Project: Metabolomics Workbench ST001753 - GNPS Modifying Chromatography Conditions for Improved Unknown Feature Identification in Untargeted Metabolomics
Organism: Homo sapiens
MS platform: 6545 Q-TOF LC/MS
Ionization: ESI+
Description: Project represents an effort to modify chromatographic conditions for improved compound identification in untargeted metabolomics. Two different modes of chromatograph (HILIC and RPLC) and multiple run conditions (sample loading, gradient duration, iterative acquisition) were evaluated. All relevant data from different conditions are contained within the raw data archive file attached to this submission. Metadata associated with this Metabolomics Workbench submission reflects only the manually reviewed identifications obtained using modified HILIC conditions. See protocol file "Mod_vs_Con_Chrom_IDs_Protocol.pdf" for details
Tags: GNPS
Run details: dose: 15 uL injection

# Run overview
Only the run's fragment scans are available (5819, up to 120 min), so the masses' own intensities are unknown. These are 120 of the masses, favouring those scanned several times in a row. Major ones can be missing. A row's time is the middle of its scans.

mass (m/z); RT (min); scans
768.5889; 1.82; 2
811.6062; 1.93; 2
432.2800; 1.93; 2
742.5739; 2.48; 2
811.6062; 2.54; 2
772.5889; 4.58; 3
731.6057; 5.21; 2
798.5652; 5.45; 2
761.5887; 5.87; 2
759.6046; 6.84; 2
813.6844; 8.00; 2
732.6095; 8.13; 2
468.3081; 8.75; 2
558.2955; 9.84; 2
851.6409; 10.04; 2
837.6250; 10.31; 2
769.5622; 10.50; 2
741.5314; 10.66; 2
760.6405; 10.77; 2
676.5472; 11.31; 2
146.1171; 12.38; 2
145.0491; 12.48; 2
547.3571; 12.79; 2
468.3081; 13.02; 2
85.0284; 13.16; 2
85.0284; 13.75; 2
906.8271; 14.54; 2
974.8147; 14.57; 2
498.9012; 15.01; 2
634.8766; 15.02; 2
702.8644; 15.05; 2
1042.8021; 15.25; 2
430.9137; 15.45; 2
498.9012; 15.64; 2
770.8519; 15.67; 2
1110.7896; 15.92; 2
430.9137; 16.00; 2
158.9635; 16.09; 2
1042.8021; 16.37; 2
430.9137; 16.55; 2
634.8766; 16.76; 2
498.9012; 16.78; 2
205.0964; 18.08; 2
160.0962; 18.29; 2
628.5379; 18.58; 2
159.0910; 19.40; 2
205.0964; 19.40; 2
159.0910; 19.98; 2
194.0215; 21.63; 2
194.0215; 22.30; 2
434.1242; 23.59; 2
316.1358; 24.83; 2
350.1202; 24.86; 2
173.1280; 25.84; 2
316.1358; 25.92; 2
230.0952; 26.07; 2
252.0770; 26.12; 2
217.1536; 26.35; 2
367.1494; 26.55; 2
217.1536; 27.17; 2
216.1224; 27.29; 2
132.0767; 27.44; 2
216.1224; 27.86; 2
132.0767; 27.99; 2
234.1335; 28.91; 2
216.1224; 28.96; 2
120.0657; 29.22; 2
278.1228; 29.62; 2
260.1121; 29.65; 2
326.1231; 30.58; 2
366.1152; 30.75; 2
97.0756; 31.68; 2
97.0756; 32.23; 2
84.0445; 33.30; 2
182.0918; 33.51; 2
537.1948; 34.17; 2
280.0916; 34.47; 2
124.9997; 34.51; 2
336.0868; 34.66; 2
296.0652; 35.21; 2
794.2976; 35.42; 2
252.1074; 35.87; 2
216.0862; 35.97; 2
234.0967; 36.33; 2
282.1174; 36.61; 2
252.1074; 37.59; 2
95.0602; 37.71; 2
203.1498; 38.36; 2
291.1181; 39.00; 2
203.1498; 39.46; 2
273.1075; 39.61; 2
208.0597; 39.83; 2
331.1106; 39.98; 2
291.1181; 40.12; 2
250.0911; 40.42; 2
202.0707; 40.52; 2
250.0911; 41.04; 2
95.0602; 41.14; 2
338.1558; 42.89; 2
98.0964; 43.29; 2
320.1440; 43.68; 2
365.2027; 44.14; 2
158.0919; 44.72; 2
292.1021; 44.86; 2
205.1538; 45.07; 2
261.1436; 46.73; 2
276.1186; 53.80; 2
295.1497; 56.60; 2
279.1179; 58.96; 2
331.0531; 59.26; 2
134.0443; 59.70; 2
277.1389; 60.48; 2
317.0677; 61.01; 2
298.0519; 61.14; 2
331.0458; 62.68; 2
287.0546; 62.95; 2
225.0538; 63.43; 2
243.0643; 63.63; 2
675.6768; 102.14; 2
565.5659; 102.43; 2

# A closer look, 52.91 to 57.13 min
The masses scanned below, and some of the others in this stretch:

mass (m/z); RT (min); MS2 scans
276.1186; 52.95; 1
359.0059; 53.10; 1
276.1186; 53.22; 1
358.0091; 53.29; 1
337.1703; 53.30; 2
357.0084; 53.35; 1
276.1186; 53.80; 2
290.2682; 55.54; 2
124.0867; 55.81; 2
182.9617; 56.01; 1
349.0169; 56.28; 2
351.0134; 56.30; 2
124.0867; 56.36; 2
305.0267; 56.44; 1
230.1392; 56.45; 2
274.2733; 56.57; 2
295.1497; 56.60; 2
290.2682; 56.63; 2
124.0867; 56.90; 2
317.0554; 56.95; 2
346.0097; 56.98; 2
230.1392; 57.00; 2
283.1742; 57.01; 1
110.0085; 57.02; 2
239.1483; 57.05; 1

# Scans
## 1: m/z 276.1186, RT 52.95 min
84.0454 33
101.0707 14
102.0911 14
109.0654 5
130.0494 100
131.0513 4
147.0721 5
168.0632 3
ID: Composition C10H18N3O6+; not identified further. Confidence 1.00. Class: Carboxylic acids and derivatives.
Assigned peaks: 130.0494: C5H8NO3+ (loss of C5H10N2O3); 109.0654: C7H9O+ (loss of C3H9N3O5); 102.0911: C5H12NO+ (loss of C5H6N2O5); 101.0707: C4H9N2O+ (loss of C6H9NO5); 84.0454: C4H6NO+ (loss of C6H12N2O5)

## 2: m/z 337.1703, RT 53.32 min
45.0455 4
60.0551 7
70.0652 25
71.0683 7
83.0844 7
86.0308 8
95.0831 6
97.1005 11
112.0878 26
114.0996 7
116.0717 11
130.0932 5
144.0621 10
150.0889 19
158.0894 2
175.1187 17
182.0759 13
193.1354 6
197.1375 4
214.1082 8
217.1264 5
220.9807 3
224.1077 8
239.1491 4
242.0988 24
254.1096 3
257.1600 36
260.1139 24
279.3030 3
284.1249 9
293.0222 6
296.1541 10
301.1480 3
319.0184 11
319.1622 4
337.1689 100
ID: Losses from the precursor: C6H10O5 to 175.1187. Small ions: 97.1005 C7H13+, 83.0844 C6H11+, 70.0652 C4H8N+. Often a marker: 70.0652 (proline immonium); isomers are possible. Formula candidates: C12H25N4O7+, score 0.17. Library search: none.

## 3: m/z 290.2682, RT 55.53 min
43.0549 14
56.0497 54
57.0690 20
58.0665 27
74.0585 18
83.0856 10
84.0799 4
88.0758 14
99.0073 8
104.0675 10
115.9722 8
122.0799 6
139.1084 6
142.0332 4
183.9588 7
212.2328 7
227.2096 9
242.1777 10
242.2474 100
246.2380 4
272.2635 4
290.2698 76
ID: Composition C16H36NO3+; not identified further. Confidence 0.99.
Candidates for C16H35NO3 [M+H]+, with the chance of each: N,N-bis(2-hydroxyethyl)dodecan-1-amine oxide, CCCCCCCCCCCC[N+]([O-])(CCO)CCO: 52%; none of these: 48%
Assigned peaks: 290.2698: C16H36NO3+ precursor; 242.2474: C15H32NO+ (loss of CH4O2); 88.0758: C4H10NO+; 84.0799: C5H10N+; 83.0856: C6H11+; 57.0690: C4H9+; 56.0497: C3H6N+; 43.0549: C3H7+

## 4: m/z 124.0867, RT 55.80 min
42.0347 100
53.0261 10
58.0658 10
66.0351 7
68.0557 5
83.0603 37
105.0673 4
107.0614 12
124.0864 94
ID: Composition C6H10N3+; not identified further. Confidence 0.98.
Assigned peaks: 124.0864: C6H10N3+ precursor; 107.0614: C6H7N2+ (loss of NH3); 83.0603: C4H7N2+ (loss of C2H3N); 58.0658: C3H8N+ (loss of C3H2N2); 42.0347: C2H4N+ (loss of C4H6N2)

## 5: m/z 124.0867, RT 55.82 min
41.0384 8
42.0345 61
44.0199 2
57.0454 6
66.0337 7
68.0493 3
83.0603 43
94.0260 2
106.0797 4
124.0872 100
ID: Composition C6H10N3+; not identified further. Confidence 0.98.
Assigned peaks: 124.0872: C6H10N3+ precursor; 83.0603: C4H7N2+ (loss of C2H3N); 68.0493: C4H6N+ (loss of C2H4N2); 66.0337: C4H4N+ (loss of C2H6N2); 57.0454: C2H5N2+ (loss of C4H5N); 42.0345: C2H4N+ (loss of C4H6N2); 41.0384: C3H5+ (loss of C3H5N3)

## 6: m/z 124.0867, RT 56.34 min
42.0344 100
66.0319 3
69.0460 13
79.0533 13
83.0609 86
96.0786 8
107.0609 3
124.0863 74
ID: Composition C6H10N3+; not identified further. Confidence 1.00.
Assigned peaks: 124.0863: C6H10N3+ precursor; 83.0609: C4H7N2+ (loss of C2H3N); 42.0344: C2H4N+ (loss of C4H6N2)

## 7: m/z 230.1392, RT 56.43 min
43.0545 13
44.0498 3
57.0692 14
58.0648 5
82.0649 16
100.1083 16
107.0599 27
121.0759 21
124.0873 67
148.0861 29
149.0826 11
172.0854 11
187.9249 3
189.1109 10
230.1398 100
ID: Composition C12H16N5+; not identified further. Confidence 0.94. Class: Diazines.
Assigned peaks: 230.1398: C12H16N5+ precursor; 149.0826: C7H9N4+ (loss of C5H7N); 148.0861: C8H10N3+ (loss of C4H6N2); 124.0873: C6H10N3+ (loss of C6H6N2); 121.0759: C7H9N2+ (loss of C5H7N3); 107.0599: C6H7N2+ (loss of C6H9N3); 82.0649: C5H8N+ (loss of C7H8N4); 58.0648: C3H8N+ (loss of C9H8N4); 57.0692: C4H9+ (loss of C8H7N5); 44.0498: C2H6N+ (loss of C10H10N4); 43.0545: C3H7+ (loss of C9H9N5)

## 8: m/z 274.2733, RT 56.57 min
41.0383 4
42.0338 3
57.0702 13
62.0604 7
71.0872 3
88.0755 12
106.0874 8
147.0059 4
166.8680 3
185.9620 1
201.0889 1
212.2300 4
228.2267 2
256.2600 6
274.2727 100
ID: Ion C16H36NO2+, likely [M+H]+ of C16H35NO2; structure open. Confidence 0.95.
Candidates, with the chance of each: Lauryldiethanolamine, CCCCCCCCCCCCN(CCO)CCO as [M+H]+: 39%; Palmitic acid, CCCCCCCCCCCCCCCC(=O)O as [M+NH4]+: 5%; none of these: 56%
Assigned peaks: 274.2727: C16H36NO2+ precursor; 88.0755: C4H10NO+ (loss of C12H26O); 62.0604: C2H8NO+; 57.0702: C4H9+; 42.0338: C2H4N+; 41.0383: C3H5+

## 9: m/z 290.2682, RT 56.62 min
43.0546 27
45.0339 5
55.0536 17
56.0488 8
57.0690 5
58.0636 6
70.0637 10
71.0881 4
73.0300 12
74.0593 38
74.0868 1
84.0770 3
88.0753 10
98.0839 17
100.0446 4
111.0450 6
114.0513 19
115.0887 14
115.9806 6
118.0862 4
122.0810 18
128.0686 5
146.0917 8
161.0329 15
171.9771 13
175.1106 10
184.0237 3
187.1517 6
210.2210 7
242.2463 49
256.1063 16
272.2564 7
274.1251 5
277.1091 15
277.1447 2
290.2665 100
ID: Composition C16H36NO3+; not identified further. Confidence 0.90.
Assigned peaks: 290.2665: C16H36NO3+ precursor; 272.2564: C16H34NO2+ (loss of H2O); 242.2463: C15H32NO+ (loss of CH4O2); 210.2210: C14H28N+; 122.0810: C4H12NO3+ (loss of C12H24); 118.0862: C5H12NO2+ (loss of C11H24O); 88.0753: C4H10NO+; 74.0593: C3H8NO+; 57.0690: C4H9+; 56.0488: C3H6N+; 55.0536: C4H7+; 45.0339: C2H5O+; 43.0546: C3H7+

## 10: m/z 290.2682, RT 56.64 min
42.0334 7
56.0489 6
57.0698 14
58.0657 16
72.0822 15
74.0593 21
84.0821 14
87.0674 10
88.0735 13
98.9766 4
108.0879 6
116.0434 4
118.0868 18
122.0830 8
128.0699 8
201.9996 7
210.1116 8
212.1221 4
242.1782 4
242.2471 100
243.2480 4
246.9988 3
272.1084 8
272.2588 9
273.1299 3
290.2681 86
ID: Composition C16H36NO3+; not identified further. Confidence 0.98.
Assigned peaks: 290.2681: C16H36NO3+ precursor; 272.2588: C16H34NO2+ (loss of H2O); 242.2471: C15H32NO+ (loss of CH4O2); 118.0868: C5H12NO2+ (loss of C11H24O); 74.0593: C3H8NO+; 58.0657: C3H8N+; 57.0698: C4H9+; 56.0489: C3H6N+; 42.0334: C2H4N+

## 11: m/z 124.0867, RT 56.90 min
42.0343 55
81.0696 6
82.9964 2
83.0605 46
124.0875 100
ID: Composition C6H10N3+; not identified further. Confidence 1.00. Class: Organonitrogen compounds.
Assigned peaks: 124.0875: C6H10N3+ precursor; 83.0605: C4H7N2+ (loss of C2H3N); 42.0343: C2H4N+ (loss of C4H6N2)

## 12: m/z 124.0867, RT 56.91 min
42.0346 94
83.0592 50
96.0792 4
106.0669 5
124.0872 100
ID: Composition C6H10N3+; not identified further. Confidence 0.98.
Assigned peaks: 124.0872: C6H10N3+ precursor; 83.0592: C4H7N2+ (loss of C2H3N); 42.0346: C2H4N+ (loss of C4H6N2)

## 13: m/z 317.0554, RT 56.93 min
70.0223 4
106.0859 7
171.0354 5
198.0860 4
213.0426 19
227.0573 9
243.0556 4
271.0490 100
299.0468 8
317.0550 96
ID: Ion formula probably C13H12F3N2O2S+. This scan alone may not settle the call. Confidence 0.67.
Candidates for C13H11F3N2O2S [M+H]+, with the chance of each: CC(C(=O)O)c1ccc(Nc2nc(C(F)(F)F)cs2)cc1: 26%; none of these: 74%
Assigned peaks: 317.0550: C13H12F3N2O2S+ precursor; 299.0468: C13H10F3N2OS+ (loss of H2O); 271.0490: C12H10F3N2S+ (loss of CH2O2)

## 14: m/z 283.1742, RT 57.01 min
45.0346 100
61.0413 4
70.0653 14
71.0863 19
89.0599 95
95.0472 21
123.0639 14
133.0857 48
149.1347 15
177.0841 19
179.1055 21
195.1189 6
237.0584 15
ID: Small ions: 89.0599 C4H9O2+, 71.0863 C5H11+, 70.0653 C4H8N+. Often a marker: 89.0599 (polyethylene glycol unit); isomers are possible. No formula scored well. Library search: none.

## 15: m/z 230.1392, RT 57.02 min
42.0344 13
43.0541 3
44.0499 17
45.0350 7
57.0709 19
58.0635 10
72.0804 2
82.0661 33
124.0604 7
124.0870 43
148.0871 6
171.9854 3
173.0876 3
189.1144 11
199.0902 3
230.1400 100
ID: Ion formula probably C12H16N5+. Confidence 0.80. Class: Diazines.
Assigned peaks: 230.1400: C12H16N5+ precursor; 189.1144: C10H13N4+ (loss of C2H3N); 148.0871: C8H10N3+ (loss of C4H6N2); 124.0870: C6H10N3+ (loss of C6H6N2); 82.0661: C5H8N+ (loss of C7H8N4); 57.0709: C4H9+ (loss of C8H7N5); 44.0499: C2H6N+ (loss of C10H10N4); 43.0541: C3H7+ (loss of C9H9N5); 42.0344: C2H4N+ (loss of C10H12N4)

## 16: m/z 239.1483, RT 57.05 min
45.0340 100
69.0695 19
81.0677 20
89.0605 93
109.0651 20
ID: [M+H]+ of C10H22O6, probably pentaethylene glycol, OCCOCCOCCOCCOCCO. Confidence 0.76.
Candidates for C10H22O6 [M+H]+, with the chance of each: pentaethylene glycol, OCCOCCOCCOCCOCCO: 76%; none of these: 24%
Assigned peaks: 109.0651: C7H9O+; 89.0605: C4H9O2+ (loss of C6H14O4); 69.0695: C5H9+; 45.0340: C2H5O+ (loss of C8H18O5)

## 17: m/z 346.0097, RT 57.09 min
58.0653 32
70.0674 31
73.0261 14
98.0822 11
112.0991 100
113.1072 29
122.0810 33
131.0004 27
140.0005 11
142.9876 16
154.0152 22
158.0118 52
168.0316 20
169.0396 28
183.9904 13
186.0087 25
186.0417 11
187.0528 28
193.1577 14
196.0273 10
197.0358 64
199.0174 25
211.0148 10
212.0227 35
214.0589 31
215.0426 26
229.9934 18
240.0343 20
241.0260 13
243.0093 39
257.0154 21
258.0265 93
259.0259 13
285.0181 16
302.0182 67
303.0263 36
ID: Small ions: 122.0810 C4H12NO3+, 113.1072 C6H13N2+, 58.0653 C3H8N+. No formula scored well. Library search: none.

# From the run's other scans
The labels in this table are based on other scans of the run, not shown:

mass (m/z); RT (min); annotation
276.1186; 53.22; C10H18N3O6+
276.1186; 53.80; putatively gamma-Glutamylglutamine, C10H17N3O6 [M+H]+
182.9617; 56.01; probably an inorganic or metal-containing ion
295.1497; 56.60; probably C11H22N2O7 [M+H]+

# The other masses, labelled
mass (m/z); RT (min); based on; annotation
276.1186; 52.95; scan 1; C10H18N3O6+
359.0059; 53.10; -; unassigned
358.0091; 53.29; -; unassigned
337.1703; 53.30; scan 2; unassigned
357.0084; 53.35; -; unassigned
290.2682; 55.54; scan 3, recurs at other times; C16H36NO3+ (perhaps background, or a peak's tail)
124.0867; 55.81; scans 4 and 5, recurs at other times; C6H10N3+ (perhaps background, or a peak's tail)
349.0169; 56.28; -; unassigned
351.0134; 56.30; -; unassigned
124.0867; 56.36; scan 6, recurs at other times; C6H10N3+ (perhaps background, or a peak's tail)
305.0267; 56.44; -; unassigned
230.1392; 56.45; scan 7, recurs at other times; C12H16N5+ (perhaps background, or a peak's tail)
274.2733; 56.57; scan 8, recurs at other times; probably C16H35NO2 [M+H]+ (perhaps background, or a peak's tail)
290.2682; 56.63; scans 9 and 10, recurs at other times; C16H36NO3+ (perhaps background, or a peak's tail)
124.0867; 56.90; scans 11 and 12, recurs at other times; C6H10N3+ (perhaps background, or a peak's tail)
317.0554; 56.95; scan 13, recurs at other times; tentatively C13H12F3N2O2S+ (perhaps background, or a peak's tail)
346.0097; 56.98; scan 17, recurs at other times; unassigned (perhaps background, or a peak's tail)
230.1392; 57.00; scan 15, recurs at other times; tentatively C12H16N5+ (perhaps background, or a peak's tail)
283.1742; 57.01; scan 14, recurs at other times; unassigned (perhaps background, or a peak's tail)
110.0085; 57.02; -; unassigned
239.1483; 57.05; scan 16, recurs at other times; likely pentaethylene glycol, C10H22O6 [M+H]+, usually a lab contaminant (perhaps background, or a peak's tail)